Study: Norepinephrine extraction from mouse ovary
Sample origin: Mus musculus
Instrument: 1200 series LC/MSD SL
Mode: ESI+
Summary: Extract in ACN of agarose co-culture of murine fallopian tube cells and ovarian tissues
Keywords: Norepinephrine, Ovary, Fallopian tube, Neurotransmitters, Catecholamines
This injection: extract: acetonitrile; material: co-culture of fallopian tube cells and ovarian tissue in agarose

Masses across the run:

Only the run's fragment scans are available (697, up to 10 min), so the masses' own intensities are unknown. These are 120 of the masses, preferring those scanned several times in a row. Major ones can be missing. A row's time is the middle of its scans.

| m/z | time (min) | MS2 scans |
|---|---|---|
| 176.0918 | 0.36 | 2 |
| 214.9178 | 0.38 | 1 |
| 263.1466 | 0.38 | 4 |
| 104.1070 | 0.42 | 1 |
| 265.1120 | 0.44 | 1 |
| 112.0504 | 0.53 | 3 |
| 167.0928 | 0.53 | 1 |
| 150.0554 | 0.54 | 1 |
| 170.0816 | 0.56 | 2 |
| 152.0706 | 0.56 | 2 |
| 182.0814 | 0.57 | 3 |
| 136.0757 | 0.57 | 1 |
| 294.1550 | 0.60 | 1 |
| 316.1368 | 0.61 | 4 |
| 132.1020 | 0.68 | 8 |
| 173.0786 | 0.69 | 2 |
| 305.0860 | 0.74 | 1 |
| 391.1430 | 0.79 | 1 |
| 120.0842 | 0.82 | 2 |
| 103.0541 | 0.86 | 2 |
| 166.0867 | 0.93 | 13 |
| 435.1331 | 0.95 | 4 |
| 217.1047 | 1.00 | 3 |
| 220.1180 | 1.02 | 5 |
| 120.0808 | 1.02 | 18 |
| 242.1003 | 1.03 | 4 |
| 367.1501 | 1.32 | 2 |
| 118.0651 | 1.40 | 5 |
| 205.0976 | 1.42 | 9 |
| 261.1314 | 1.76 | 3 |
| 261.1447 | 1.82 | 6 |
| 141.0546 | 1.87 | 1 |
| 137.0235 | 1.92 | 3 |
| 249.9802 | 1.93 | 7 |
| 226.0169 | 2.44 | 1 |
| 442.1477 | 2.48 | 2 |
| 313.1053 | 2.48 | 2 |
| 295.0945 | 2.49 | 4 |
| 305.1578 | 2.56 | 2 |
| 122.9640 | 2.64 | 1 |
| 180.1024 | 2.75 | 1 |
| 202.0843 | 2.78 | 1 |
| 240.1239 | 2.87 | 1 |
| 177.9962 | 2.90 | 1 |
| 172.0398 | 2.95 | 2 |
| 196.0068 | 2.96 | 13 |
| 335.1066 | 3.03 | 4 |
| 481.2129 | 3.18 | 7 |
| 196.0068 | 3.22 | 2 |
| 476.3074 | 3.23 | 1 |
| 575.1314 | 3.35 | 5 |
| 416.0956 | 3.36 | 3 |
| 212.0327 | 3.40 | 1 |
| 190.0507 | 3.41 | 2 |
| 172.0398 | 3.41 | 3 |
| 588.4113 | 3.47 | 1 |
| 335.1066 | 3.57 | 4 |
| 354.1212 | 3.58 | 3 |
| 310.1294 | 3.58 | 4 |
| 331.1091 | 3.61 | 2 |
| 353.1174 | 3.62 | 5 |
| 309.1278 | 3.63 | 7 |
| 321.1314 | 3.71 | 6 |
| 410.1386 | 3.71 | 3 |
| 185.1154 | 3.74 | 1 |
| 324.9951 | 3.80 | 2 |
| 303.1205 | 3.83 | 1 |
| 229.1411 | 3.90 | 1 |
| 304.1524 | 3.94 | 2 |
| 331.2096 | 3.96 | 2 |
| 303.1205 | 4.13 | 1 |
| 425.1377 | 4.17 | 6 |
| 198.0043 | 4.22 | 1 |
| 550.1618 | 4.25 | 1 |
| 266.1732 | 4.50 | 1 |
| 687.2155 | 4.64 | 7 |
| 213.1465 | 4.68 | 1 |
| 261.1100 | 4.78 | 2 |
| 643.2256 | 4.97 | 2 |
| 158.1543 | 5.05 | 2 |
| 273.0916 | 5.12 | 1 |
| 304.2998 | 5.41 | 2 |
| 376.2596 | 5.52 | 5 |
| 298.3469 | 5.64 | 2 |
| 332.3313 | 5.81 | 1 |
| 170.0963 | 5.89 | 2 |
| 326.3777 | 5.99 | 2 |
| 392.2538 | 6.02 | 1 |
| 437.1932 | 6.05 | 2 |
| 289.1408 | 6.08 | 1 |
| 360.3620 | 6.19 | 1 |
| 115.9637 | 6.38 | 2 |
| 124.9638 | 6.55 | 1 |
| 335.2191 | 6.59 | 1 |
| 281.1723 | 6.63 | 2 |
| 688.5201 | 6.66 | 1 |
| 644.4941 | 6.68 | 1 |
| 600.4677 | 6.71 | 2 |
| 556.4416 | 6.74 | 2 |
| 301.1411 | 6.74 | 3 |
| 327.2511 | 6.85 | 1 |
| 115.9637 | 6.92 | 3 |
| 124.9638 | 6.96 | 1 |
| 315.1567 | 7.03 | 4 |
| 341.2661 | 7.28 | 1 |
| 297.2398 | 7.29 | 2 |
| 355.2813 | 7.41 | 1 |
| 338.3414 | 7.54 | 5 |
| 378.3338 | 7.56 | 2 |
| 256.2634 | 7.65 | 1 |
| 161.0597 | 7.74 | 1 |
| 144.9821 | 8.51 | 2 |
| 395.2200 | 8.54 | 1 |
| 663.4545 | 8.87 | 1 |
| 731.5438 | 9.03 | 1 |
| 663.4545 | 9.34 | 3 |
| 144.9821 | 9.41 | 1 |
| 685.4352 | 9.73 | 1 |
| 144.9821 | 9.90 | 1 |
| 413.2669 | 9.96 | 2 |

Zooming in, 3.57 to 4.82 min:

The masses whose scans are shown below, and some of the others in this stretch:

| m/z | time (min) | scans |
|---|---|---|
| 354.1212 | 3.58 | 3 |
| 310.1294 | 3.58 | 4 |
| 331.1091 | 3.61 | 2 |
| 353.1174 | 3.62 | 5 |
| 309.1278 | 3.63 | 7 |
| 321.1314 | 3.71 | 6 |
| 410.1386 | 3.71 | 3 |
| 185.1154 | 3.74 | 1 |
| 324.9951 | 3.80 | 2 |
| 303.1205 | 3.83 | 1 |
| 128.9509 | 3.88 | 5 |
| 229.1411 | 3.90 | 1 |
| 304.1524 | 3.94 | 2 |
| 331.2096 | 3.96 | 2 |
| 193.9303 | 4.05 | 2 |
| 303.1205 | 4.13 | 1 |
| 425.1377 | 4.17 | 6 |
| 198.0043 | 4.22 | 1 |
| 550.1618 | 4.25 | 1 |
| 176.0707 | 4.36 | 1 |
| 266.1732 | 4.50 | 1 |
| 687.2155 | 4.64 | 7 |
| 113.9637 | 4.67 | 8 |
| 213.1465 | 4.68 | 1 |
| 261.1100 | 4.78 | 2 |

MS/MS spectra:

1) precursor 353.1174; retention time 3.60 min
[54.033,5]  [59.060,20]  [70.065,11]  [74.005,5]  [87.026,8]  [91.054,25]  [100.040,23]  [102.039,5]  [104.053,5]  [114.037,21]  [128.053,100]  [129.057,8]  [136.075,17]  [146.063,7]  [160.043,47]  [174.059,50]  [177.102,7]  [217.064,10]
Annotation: Ion C16H21N2O5S+, likely [M+H]+ of C16H20N2O5S; structure open. A better scan would help confirm this. Confidence 0.72.
Assigned peaks:
- 54.033 C3H4N+
- 59.060 C2H7N2+
- 70.065 C4H8N+
- 74.005 C2H4NS+
- 87.026 C4H7S+
- 91.054 C7H7+
- 100.040 C4H6NO2+
- 104.053 C4H10NS+
- 114.037 C5H8NS+
- 128.053 C6H10NS+
- 136.075 C8H10NO+
- 146.063 C6H12NOS+
- 160.043 C6H10NO2S+
- 174.059 C7H12NO2S+
- 177.102 C10H13N2O+
- 217.064 C8H13N2O3S+
Ranked candidates for C16H20N2O5S [M+H]+:
- Benzylpenicilloic acid, CC1(C)SC(C(NC(=O)Cc2ccccc2)C(=O)O)NC1C(=O)O: 29%
- CC1(C)C(C(=O)O)N2C(=O)C(NC(=O)Cc3ccccc3)C2[SH]1O: 10%
- other: 61%

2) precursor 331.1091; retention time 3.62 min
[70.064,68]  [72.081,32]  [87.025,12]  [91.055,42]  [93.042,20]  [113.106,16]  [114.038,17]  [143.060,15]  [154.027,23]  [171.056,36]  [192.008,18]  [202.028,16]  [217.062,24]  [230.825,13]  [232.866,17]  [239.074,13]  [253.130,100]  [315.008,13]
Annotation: Likely benzylpenilloic acid, CC1(C)SC(CNC(=O)Cc2ccccc2)NC1C(=O)O (C15H20N2O3S, [M+Na]+). Confidence 0.74. Likely class: Carboxylic acids and derivatives. Another ion of the same compound would help confirm this.
Assigned peaks:
- 72.081 C4H10N+ valine immonium
- 91.055 C7H7+ benzyl/tropylium
- 93.042 C3H6N2Na+
- 113.106 C6H13N2+
- 114.038 C5H8NS+
- 143.060 C9H7N2+
- 154.027 C8H5NNaO+
- 171.056 C5H12N2NaOS+
- 192.008 C7H7NNaO2S+
- 239.074 C12H15O3S+ (loss of C3H5N2Na)
- 253.130 C14H18N2NaO+ (loss of CH2O2S)

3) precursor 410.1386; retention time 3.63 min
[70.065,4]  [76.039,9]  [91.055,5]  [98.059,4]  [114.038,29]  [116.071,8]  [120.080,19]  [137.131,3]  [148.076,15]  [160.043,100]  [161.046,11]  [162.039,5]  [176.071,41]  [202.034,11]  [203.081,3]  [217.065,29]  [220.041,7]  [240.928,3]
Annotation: Ion C18H24N3O6S+, likely [M+H]+ of C18H23N3O6S; structure open. Confidence 0.89. Likely class: Carboxylic acids and derivatives.
Assigned peaks:
- 76.039 C2H6NO2+
- 91.055 C7H7+
- 114.038 C5H8NS+
- 116.071 C5H10NO2+
- 120.080 C8H10N+
- 148.076 C9H10NO+
- 160.043 C6H10NO2S+
- 162.039 C5H8NO5+
- 176.071 C10H10NO2+
- 202.034 C7H8NO6+
- 220.041 C11H10NO2S+
Ranked candidates for C18H23N3O6S [M+H]+:
- CC1(C)SC(C(NC(=O)Cc2ccccc2)C(=O)NCC(=O)O)NC1C(=O)O (in silico): 22%
- other: 78%

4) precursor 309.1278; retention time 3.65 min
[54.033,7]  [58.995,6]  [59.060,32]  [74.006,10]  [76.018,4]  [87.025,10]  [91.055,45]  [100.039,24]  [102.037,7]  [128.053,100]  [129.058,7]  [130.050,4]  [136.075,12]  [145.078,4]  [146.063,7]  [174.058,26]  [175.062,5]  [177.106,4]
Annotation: Comes out with scan 2, and the two masses fit one molecule, C15H20N2O3S, as [M+Na]+ there and [M+H]+ here. Likely benzylpenilloic acid, CC1(C)SC(CNC(=O)Cc2ccccc2)NC1C(=O)O (C15H20N2O3S, [M+H]+). Confidence 0.75. Likely class: Carboxylic acids and derivatives.
Assigned peaks:
- 58.995 C2H3S+
- 59.060 C2H7N2+
- 74.006 C2H4NS+
- 91.055 C7H7+ benzyl/tropylium
- 100.039 C4H6NO2+
- 102.037 C4H8NS+
- 128.053 C6H10NS+
- 136.075 C8H10NO+ from *NC(=O)Cc1ccccc1
- 146.063 C6H12NOS+
- 174.058 C7H12NO2S+ from *CC1NC(C(=O)O)C(C)(C)S1
Ranked candidates for C15H20N2O3S [M+H]+:
- benzylpenilloic acid, CC1(C)SC(CNC(=O)Cc2ccccc2)NC1C(=O)O: 75%
- other: 25%

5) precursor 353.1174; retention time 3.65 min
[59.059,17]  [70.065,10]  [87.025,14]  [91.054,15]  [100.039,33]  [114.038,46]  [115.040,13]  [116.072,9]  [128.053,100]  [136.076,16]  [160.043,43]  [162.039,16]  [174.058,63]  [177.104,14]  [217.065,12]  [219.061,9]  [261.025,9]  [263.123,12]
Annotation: Ion C16H21N2O5S+, likely [M+H]+ of C16H20N2O5S; structure open. Confidence 0.73.
Assigned peaks:
- 70.065 C4H8N+
- 87.025 C4H7S+
- 91.054 C7H7+
- 100.039 C4H6NO2+
- 114.038 C5H8NS+
- 128.053 C6H10NS+
- 136.076 C8H10NO+
- 160.043 C6H10NO2S+
- 162.039 C5H8NO5+
- 174.058 C7H12NO2S+
- 217.065 C8H13N2O3S+
Ranked candidates for C16H20N2O5S [M+H]+:
- Benzylpenicilloic acid, CC1(C)SC(C(NC(=O)Cc2ccccc2)C(=O)O)NC1C(=O)O: 40%
- CC1(C)C(C(=O)O)N2C(=O)C(NC(=O)Cc3ccccc3)C2[SH]1O: 14%
- other: 46%

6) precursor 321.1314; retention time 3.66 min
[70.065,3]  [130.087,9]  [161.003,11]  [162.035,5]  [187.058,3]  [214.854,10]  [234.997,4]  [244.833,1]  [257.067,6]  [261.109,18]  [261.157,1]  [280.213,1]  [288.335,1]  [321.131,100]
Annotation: Neutral losses: C2H4O2 to 261.109. Fragments with one fitting formula: 130.087 C6H12NO2+, 70.065 C4H8N+. Often a marker: 70.065 (proline immonium); isomers are possible.

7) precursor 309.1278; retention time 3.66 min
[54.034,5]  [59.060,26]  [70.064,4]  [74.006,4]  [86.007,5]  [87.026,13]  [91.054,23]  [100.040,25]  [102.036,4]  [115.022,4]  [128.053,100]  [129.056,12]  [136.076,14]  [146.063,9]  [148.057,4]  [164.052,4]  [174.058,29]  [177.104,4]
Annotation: Elutes with scan 2, and together they fit one molecule, C15H20N2O3S, as [M+Na]+ there and [M+H]+ here. Likely benzylpenilloic acid, CC1(C)SC(CNC(=O)Cc2ccccc2)NC1C(=O)O (C15H20N2O3S, [M+H]+). Confidence 0.75. Likely class: Carboxylic acids and derivatives.
Assigned peaks:
- 54.034 C3H4N+
- 59.060 C2H7N2+
- 74.006 C2H4NS+
- 87.026 C4H7S+
- 91.054 C7H7+ benzyl/tropylium
- 102.036 C4H8NS+
- 128.053 C6H10NS+
- 136.076 C8H10NO+ from *NC(=O)Cc1ccccc1
- 146.063 C6H12NOS+
- 174.058 C7H12NO2S+ from *CC1NC(C(=O)O)C(C)(C)S1
Ranked candidates for C15H20N2O3S [M+H]+:
- benzylpenilloic acid, CC1(C)SC(CNC(=O)Cc2ccccc2)NC1C(=O)O: 75%
- other: 25%

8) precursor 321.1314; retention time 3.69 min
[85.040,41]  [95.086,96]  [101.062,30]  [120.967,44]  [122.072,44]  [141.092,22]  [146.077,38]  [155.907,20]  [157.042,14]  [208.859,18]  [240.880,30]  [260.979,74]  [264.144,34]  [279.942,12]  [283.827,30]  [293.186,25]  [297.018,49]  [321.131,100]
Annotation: Fragments with one fitting formula: 95.086 C7H11+, 85.040 C3H5N2O+.

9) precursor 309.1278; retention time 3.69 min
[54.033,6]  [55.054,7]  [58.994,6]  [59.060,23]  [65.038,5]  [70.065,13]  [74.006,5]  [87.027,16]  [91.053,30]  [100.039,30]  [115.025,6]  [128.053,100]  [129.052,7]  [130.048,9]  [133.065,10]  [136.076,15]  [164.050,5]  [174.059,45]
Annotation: Elutes with scan 2, and the two masses fit one molecule, C15H20N2O3S, as [M+Na]+ there and [M+H]+ here. Likely benzylpenilloic acid, CC1(C)SC(CNC(=O)Cc2ccccc2)NC1C(=O)O (C15H20N2O3S, [M+H]+). Confidence 0.75. Likely class: Carboxylic acids and derivatives.
Assigned peaks:
- 54.033 C3H4N+
- 55.054 C4H7+
- 58.994 C2H3S+
- 59.060 C2H7N2+
- 65.038 C5H5+
- 70.065 C4H8N+
- 74.006 C2H4NS+
- 87.027 C4H7S+
- 91.053 C7H7+ benzyl/tropylium
- 100.039 C4H6NO2+
- 128.053 C6H10NS+
- 133.065 C9H9O+
- 136.076 C8H10NO+ from *NC(=O)Cc1ccccc1
Ranked candidates for C15H20N2O3S [M+H]+:
- benzylpenilloic acid, CC1(C)SC(CNC(=O)Cc2ccccc2)NC1C(=O)O: 75%
- other: 25%

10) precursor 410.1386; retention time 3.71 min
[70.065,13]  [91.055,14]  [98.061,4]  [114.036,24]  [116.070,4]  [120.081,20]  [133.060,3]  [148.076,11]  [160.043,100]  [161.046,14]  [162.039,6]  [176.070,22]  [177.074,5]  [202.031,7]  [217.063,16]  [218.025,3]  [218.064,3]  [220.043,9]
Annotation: Ion C18H24N3O6S+, likely [M+H]+ of C18H23N3O6S; structure open. Confidence 0.88. Likely class: Carboxylic acids and derivatives.
Assigned peaks:
- 70.065 C4H8N+
- 91.055 C7H7+
- 98.061 C5H8NO+
- 114.036 C5H8NS+
- 116.070 C5H10NO2+
- 120.081 C8H10N+
- 148.076 C9H10NO+
- 160.043 C6H10NO2S+
- 162.039 C5H8NO5+
- 176.070 C10H10NO2+
- 202.031 C11H8NOS+
- 220.043 C11H10NO2S+
Ranked candidates for C18H23N3O6S [M+H]+:
- CC1(C)SC(C(NC(=O)Cc2ccccc2)C(=O)NCC(=O)O)NC1C(=O)O (in silico): 22%
- other: 78%

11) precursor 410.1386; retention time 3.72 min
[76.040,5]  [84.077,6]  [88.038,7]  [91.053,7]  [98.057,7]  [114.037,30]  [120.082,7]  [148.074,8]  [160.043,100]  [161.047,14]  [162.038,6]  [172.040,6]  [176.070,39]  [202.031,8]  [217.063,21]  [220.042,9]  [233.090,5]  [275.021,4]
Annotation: Ion C18H24N3O6S+, likely [M+H]+ of C18H23N3O6S; structure open. Confidence 0.86. Likely class: Carboxylic acids and derivatives.
Assigned peaks:
- 76.040 C2H6NO2+
- 114.037 C5H8NS+
- 160.043 C6H10NO2S+
- 162.038 C5H8NO5+
- 176.070 C10H10NO2+
- 202.031 C11H8NOS+
- 220.042 C11H10NO2S+
- 233.090 C12H13N2O3+
Ranked candidates for C18H23N3O6S [M+H]+:
- CC1(C)SC(C(NC(=O)Cc2ccccc2)C(=O)NCC(=O)O)NC1C(=O)O (in silico): 22%
- other: 78%

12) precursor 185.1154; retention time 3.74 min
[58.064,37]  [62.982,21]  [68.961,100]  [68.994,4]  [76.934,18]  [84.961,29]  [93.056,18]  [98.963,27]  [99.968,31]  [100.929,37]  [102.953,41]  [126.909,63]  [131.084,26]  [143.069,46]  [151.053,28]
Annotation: Neutral losses: C3H6 to 143.069, 3 H2O to 131.084.

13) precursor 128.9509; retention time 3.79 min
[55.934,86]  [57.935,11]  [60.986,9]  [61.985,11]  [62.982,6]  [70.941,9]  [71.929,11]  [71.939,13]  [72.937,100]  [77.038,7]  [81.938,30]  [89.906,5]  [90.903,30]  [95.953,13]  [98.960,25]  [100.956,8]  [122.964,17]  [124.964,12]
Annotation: Likely inorganic or metal-containing ion. Confidence 0.80.

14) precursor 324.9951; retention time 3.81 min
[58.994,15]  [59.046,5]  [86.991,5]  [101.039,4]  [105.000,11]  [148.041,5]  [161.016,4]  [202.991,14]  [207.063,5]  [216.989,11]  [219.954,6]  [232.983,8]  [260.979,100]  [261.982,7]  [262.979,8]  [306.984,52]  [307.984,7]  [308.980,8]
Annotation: Likely inorganic or metal-containing ion. Confidence 0.80.

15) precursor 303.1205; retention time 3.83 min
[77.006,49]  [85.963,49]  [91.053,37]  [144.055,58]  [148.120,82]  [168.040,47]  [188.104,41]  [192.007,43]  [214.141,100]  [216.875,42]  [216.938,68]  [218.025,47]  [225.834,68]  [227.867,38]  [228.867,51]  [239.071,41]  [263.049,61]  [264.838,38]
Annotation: Fragments with one fitting formula: 168.040 C6H6N3O3+, 144.055 C8H6N3+.

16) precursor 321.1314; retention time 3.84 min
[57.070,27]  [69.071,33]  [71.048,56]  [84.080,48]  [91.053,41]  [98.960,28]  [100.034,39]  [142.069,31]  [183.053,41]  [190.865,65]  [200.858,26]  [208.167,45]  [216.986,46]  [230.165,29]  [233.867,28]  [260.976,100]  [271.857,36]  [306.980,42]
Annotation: Fragments with one fitting formula: 84.080 C5H10N+, 57.070 C4H9+. Often a marker: 84.080 (lysine or pipecolate immonium); isomers are possible.

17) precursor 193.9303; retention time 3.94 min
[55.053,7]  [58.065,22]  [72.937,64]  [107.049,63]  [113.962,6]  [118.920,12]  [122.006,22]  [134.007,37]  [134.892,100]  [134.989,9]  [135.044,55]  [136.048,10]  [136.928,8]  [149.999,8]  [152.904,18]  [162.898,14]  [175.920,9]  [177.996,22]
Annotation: Likely inorganic or metal-containing ion. Confidence 0.80.

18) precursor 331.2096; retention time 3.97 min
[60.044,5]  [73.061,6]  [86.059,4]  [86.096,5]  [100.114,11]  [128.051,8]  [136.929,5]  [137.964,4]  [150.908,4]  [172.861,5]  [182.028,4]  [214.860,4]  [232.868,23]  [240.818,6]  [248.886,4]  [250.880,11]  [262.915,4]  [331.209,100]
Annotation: Fragments with one fitting formula: 86.096 C5H12N+, 60.044 C2H6NO+. Often a marker: 86.096 (leucine or isoleucine immonium); isomers are possible.

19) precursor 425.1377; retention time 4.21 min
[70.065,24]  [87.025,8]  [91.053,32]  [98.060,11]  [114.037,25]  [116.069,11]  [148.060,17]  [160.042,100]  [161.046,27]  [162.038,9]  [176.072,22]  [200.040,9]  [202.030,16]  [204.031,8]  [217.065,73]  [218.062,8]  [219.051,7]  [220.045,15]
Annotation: Fragments with one fitting formula: 116.069 C5H10NO2+, 70.065 C4H8N+. Often a marker: 70.065 (proline immonium); isomers are possible.

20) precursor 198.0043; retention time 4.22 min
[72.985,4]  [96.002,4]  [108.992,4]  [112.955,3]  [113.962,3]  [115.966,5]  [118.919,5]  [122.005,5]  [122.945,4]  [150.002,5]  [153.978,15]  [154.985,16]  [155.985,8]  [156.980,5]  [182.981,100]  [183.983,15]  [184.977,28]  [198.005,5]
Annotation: Ion C8H8NOS2+, likely [M+H]+ of C8H7NOS2; structure open. Confidence 0.81.
Assigned peaks:
- 122.005 C6H4NS+ (loss of C2H4OS)
- 150.002 C7H4NOS+ (loss of CH4S)
- 153.978 C6H4NS2+ (loss of C2H4O)
- 154.985 C6H5NS2+•
- 182.981 C7H5NOS2+•
- 198.005 C8H8NOS2+ precursor

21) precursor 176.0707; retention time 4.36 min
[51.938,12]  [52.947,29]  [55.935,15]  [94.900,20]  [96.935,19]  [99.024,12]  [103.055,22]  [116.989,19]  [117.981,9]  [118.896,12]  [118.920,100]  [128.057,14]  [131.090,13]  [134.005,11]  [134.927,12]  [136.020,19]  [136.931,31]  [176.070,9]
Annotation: Tentative composition C10H10NO2+. Much of the strong signal is not assigned to this ion.

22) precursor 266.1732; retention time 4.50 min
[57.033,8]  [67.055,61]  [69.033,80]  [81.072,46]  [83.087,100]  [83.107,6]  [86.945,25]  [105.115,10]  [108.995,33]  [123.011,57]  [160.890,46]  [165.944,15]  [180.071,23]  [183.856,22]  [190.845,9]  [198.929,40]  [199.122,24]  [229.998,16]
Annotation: Fragments with one fitting formula: 67.055 C5H7+, 57.033 C3H5O+.

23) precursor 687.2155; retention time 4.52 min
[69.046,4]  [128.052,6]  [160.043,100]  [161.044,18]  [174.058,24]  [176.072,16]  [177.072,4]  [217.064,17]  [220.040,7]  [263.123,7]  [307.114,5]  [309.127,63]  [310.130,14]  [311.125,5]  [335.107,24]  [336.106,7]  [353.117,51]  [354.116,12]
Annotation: [M+H]+ of C32H38N4O9S2; a weak lead is CC1(C)SC(C(NC(=O)Cc2ccccc2)C(=O)N2C(C(NC(=O)Cc3ccccc3)C(=O)O)SC(C)(C)C2C(=O)O)NC1C(=O)O or something close to it. Confidence 0.68.
Assigned peaks:
- 128.052 C6H10NS+
- 160.043 C6H10NO2S+
- 174.058 C7H12NO2S+
- 177.072 C11H13S+

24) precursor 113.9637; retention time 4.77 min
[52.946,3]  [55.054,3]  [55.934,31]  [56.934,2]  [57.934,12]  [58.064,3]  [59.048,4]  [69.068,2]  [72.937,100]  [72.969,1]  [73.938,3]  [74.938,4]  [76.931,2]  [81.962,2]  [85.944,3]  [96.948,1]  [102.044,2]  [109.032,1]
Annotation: Likely inorganic or metal-containing ion. Confidence 0.80.

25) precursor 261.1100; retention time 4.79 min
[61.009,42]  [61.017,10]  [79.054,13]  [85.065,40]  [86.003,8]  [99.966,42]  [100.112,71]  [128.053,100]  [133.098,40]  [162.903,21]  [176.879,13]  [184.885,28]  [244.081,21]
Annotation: Fragments with one fitting formula: 100.112 C6H14N+, 79.054 C6H7+.

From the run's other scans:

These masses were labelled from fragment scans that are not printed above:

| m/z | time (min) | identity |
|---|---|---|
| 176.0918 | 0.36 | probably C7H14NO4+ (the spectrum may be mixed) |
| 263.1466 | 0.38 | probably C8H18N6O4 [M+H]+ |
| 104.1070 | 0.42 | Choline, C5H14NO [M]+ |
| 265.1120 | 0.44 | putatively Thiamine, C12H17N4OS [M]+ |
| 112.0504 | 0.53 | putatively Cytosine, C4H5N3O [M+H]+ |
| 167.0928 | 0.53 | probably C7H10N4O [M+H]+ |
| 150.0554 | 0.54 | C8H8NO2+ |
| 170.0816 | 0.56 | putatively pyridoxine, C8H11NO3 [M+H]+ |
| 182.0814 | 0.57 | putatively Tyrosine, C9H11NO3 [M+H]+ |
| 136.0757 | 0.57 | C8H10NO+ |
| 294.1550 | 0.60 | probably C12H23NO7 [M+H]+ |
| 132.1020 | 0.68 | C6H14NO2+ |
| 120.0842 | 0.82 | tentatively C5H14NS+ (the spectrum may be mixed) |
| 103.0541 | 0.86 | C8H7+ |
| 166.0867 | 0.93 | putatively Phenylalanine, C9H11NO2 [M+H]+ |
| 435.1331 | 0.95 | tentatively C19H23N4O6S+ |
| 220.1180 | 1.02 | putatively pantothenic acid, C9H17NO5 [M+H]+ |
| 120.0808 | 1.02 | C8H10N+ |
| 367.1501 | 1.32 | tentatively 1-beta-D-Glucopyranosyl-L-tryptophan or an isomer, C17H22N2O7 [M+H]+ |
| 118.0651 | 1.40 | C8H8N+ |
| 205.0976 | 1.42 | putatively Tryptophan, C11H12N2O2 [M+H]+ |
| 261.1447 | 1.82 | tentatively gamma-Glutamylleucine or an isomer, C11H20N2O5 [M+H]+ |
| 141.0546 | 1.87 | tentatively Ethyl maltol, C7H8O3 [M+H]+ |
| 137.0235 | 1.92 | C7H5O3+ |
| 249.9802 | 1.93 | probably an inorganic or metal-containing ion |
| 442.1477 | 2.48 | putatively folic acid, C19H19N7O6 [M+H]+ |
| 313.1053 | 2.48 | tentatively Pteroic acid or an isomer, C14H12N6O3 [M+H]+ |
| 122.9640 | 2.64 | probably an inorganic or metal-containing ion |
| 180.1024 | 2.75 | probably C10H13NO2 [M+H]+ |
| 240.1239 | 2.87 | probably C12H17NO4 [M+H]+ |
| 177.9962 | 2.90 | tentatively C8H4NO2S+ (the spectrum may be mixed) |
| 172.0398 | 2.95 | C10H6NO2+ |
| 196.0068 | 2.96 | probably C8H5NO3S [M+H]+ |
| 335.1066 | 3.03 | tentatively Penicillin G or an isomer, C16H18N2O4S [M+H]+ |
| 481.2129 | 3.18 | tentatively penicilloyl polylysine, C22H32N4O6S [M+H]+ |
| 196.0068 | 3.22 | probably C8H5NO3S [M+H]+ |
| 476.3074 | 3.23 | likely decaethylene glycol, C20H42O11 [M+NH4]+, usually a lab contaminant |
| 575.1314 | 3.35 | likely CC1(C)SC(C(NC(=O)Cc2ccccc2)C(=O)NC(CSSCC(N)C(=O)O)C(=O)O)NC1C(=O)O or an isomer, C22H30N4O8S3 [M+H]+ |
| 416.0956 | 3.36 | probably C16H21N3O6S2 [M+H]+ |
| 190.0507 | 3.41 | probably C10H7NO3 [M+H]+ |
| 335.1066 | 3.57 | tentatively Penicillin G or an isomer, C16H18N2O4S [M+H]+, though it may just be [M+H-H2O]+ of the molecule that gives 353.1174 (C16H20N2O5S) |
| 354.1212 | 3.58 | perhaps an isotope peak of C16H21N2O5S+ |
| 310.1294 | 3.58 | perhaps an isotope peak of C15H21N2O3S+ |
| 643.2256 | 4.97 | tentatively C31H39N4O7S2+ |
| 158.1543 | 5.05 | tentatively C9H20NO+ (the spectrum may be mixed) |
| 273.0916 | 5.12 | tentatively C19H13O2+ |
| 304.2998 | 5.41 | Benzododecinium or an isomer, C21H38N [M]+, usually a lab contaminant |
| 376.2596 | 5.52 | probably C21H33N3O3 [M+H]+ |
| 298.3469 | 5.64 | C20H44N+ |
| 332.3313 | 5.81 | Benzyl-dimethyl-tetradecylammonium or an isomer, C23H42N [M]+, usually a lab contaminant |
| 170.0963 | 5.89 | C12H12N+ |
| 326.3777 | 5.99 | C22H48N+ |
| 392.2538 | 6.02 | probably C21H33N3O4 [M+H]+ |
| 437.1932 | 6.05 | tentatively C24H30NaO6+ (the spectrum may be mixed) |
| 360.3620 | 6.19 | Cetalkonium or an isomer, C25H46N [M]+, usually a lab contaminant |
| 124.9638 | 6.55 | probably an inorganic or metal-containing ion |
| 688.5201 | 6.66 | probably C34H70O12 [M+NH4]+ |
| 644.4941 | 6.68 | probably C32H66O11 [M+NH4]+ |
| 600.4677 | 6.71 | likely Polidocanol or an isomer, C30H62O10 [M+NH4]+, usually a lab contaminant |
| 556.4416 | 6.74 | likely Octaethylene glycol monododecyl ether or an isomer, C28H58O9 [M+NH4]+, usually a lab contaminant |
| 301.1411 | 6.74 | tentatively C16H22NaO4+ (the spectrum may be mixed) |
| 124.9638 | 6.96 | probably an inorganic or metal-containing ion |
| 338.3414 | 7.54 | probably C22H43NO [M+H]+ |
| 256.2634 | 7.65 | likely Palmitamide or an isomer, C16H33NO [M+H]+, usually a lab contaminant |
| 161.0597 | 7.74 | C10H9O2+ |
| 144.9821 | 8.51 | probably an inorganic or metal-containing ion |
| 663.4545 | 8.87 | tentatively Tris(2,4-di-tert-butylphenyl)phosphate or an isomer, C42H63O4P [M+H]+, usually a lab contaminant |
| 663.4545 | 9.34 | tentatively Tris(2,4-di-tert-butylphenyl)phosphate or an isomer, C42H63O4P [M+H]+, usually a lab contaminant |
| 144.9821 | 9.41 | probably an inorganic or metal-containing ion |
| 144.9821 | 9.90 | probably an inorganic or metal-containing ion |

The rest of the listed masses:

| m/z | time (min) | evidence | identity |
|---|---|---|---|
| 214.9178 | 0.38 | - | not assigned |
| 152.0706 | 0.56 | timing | probably [M+H-H2O]+ of the molecule that gives 170.0816 (putatively pyridoxine) |
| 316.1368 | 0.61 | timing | probably [M+Na]+ of the molecule that gives 294.1550 (C12H23NO7) |
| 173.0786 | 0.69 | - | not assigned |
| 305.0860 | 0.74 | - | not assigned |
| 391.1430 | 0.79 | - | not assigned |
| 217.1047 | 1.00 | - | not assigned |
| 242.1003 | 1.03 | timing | probably [M+Na]+ of the molecule that gives 220.1180 (putatively pantothenic acid) |
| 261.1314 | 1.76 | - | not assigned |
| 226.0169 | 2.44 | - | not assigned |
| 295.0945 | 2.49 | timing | probably [M+H-H2O]+ of the molecule that gives 313.1053 (tentatively Pteroic acid or an isomer) |
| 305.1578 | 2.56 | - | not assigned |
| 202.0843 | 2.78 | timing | probably [M+Na]+ of the molecule that gives 180.1024 (C10H13NO2) |
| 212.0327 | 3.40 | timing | probably [M+Na]+ of the molecule that gives 190.0507 (C10H7NO3) |
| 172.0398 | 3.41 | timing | probably [M+H-H2O]+ of the molecule that gives 190.0507 (C10H7NO3) |
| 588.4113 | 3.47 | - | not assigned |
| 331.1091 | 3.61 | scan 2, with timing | probably [M+Na]+ of the molecule that gives 309.1278 (likely benzylpenilloic acid) |
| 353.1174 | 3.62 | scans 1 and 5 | probably C16H20N2O5S [M+H]+ |
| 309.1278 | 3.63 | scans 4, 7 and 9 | likely benzylpenilloic acid, C15H20N2O3S [M+H]+ |
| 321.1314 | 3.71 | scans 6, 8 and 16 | not assigned |
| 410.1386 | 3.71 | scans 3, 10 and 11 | probably C18H23N3O6S [M+H]+ |
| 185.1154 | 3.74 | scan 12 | not assigned |
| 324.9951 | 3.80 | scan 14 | probably an inorganic or metal-containing ion |
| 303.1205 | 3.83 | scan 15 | not assigned |
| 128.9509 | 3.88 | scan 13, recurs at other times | probably an inorganic or metal-containing ion (perhaps background, or a peak's tail) |
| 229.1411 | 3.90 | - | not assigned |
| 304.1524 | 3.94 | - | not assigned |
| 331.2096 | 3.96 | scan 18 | not assigned |
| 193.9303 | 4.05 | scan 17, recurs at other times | probably an inorganic or metal-containing ion (perhaps background, or a peak's tail) |
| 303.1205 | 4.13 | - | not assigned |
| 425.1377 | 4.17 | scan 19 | not assigned |
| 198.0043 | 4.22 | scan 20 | probably C8H7NOS2 [M+H]+ |
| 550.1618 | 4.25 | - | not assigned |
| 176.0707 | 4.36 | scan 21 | tentatively C10H10NO2+ (the spectrum may be mixed) |
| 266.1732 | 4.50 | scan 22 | not assigned |
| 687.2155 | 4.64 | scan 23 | tentatively CC1(C)SC(C(NC(=O)Cc2ccccc2)C(=O)N2C(C(NC(=O)Cc3ccccc3)C(=O)O)SC(C)(C)C2C(=O)O)NC1C(=O)O or an isomer, C32H38N4O9S2 [M+H]+ |
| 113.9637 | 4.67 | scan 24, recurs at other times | probably an inorganic or metal-containing ion (perhaps background, or a peak's tail) |
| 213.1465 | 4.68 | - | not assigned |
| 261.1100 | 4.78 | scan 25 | not assigned |
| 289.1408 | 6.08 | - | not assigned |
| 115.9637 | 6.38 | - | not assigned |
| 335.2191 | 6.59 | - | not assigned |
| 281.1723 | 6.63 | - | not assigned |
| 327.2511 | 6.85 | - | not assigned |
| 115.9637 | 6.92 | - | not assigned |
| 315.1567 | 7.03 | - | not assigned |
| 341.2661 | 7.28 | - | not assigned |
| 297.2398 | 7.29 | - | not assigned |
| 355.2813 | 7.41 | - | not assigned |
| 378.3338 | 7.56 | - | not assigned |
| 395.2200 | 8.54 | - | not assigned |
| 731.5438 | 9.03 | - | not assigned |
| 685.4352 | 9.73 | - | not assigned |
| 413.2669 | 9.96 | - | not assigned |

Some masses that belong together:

- At 0.56 min, 2 masses probably come from one molecule, putatively pyridoxine (C8H11NO3): 170.0816 [M+H]+ and 152.0706 [M+H-H2O]+.
- At 0.60 min, 2 masses probably come from one molecule, C12H23NO7: 294.1550 [M+H]+ and 316.1368 [M+Na]+.
- At 1.02 min, 2 masses probably come from one molecule, putatively pantothenic acid (C9H17NO5): 220.1180 [M+H]+ and 242.1003 [M+Na]+.
- At 2.48 min, 2 masses probably come from one molecule, tentatively Pteroic acid or an isomer (C14H12N6O3): 313.1053 [M+H]+ and 295.0945 [M+H-H2O]+.
- At 2.75 min, 2 masses probably come from one molecule, C10H13NO2: 180.1024 [M+H]+ and 202.0843 [M+Na]+.
- At 3.41 min, 3 masses probably come from one molecule, C10H7NO3: 190.0507 [M+H]+, 212.0327 [M+Na]+ and 172.0398 [M+H-H2O]+.
- At 3.63 min, 2 masses probably come from one molecule, likely benzylpenilloic acid (C15H20N2O3S): 309.1278 [M+H]+ and 331.1091 [M+Na]+.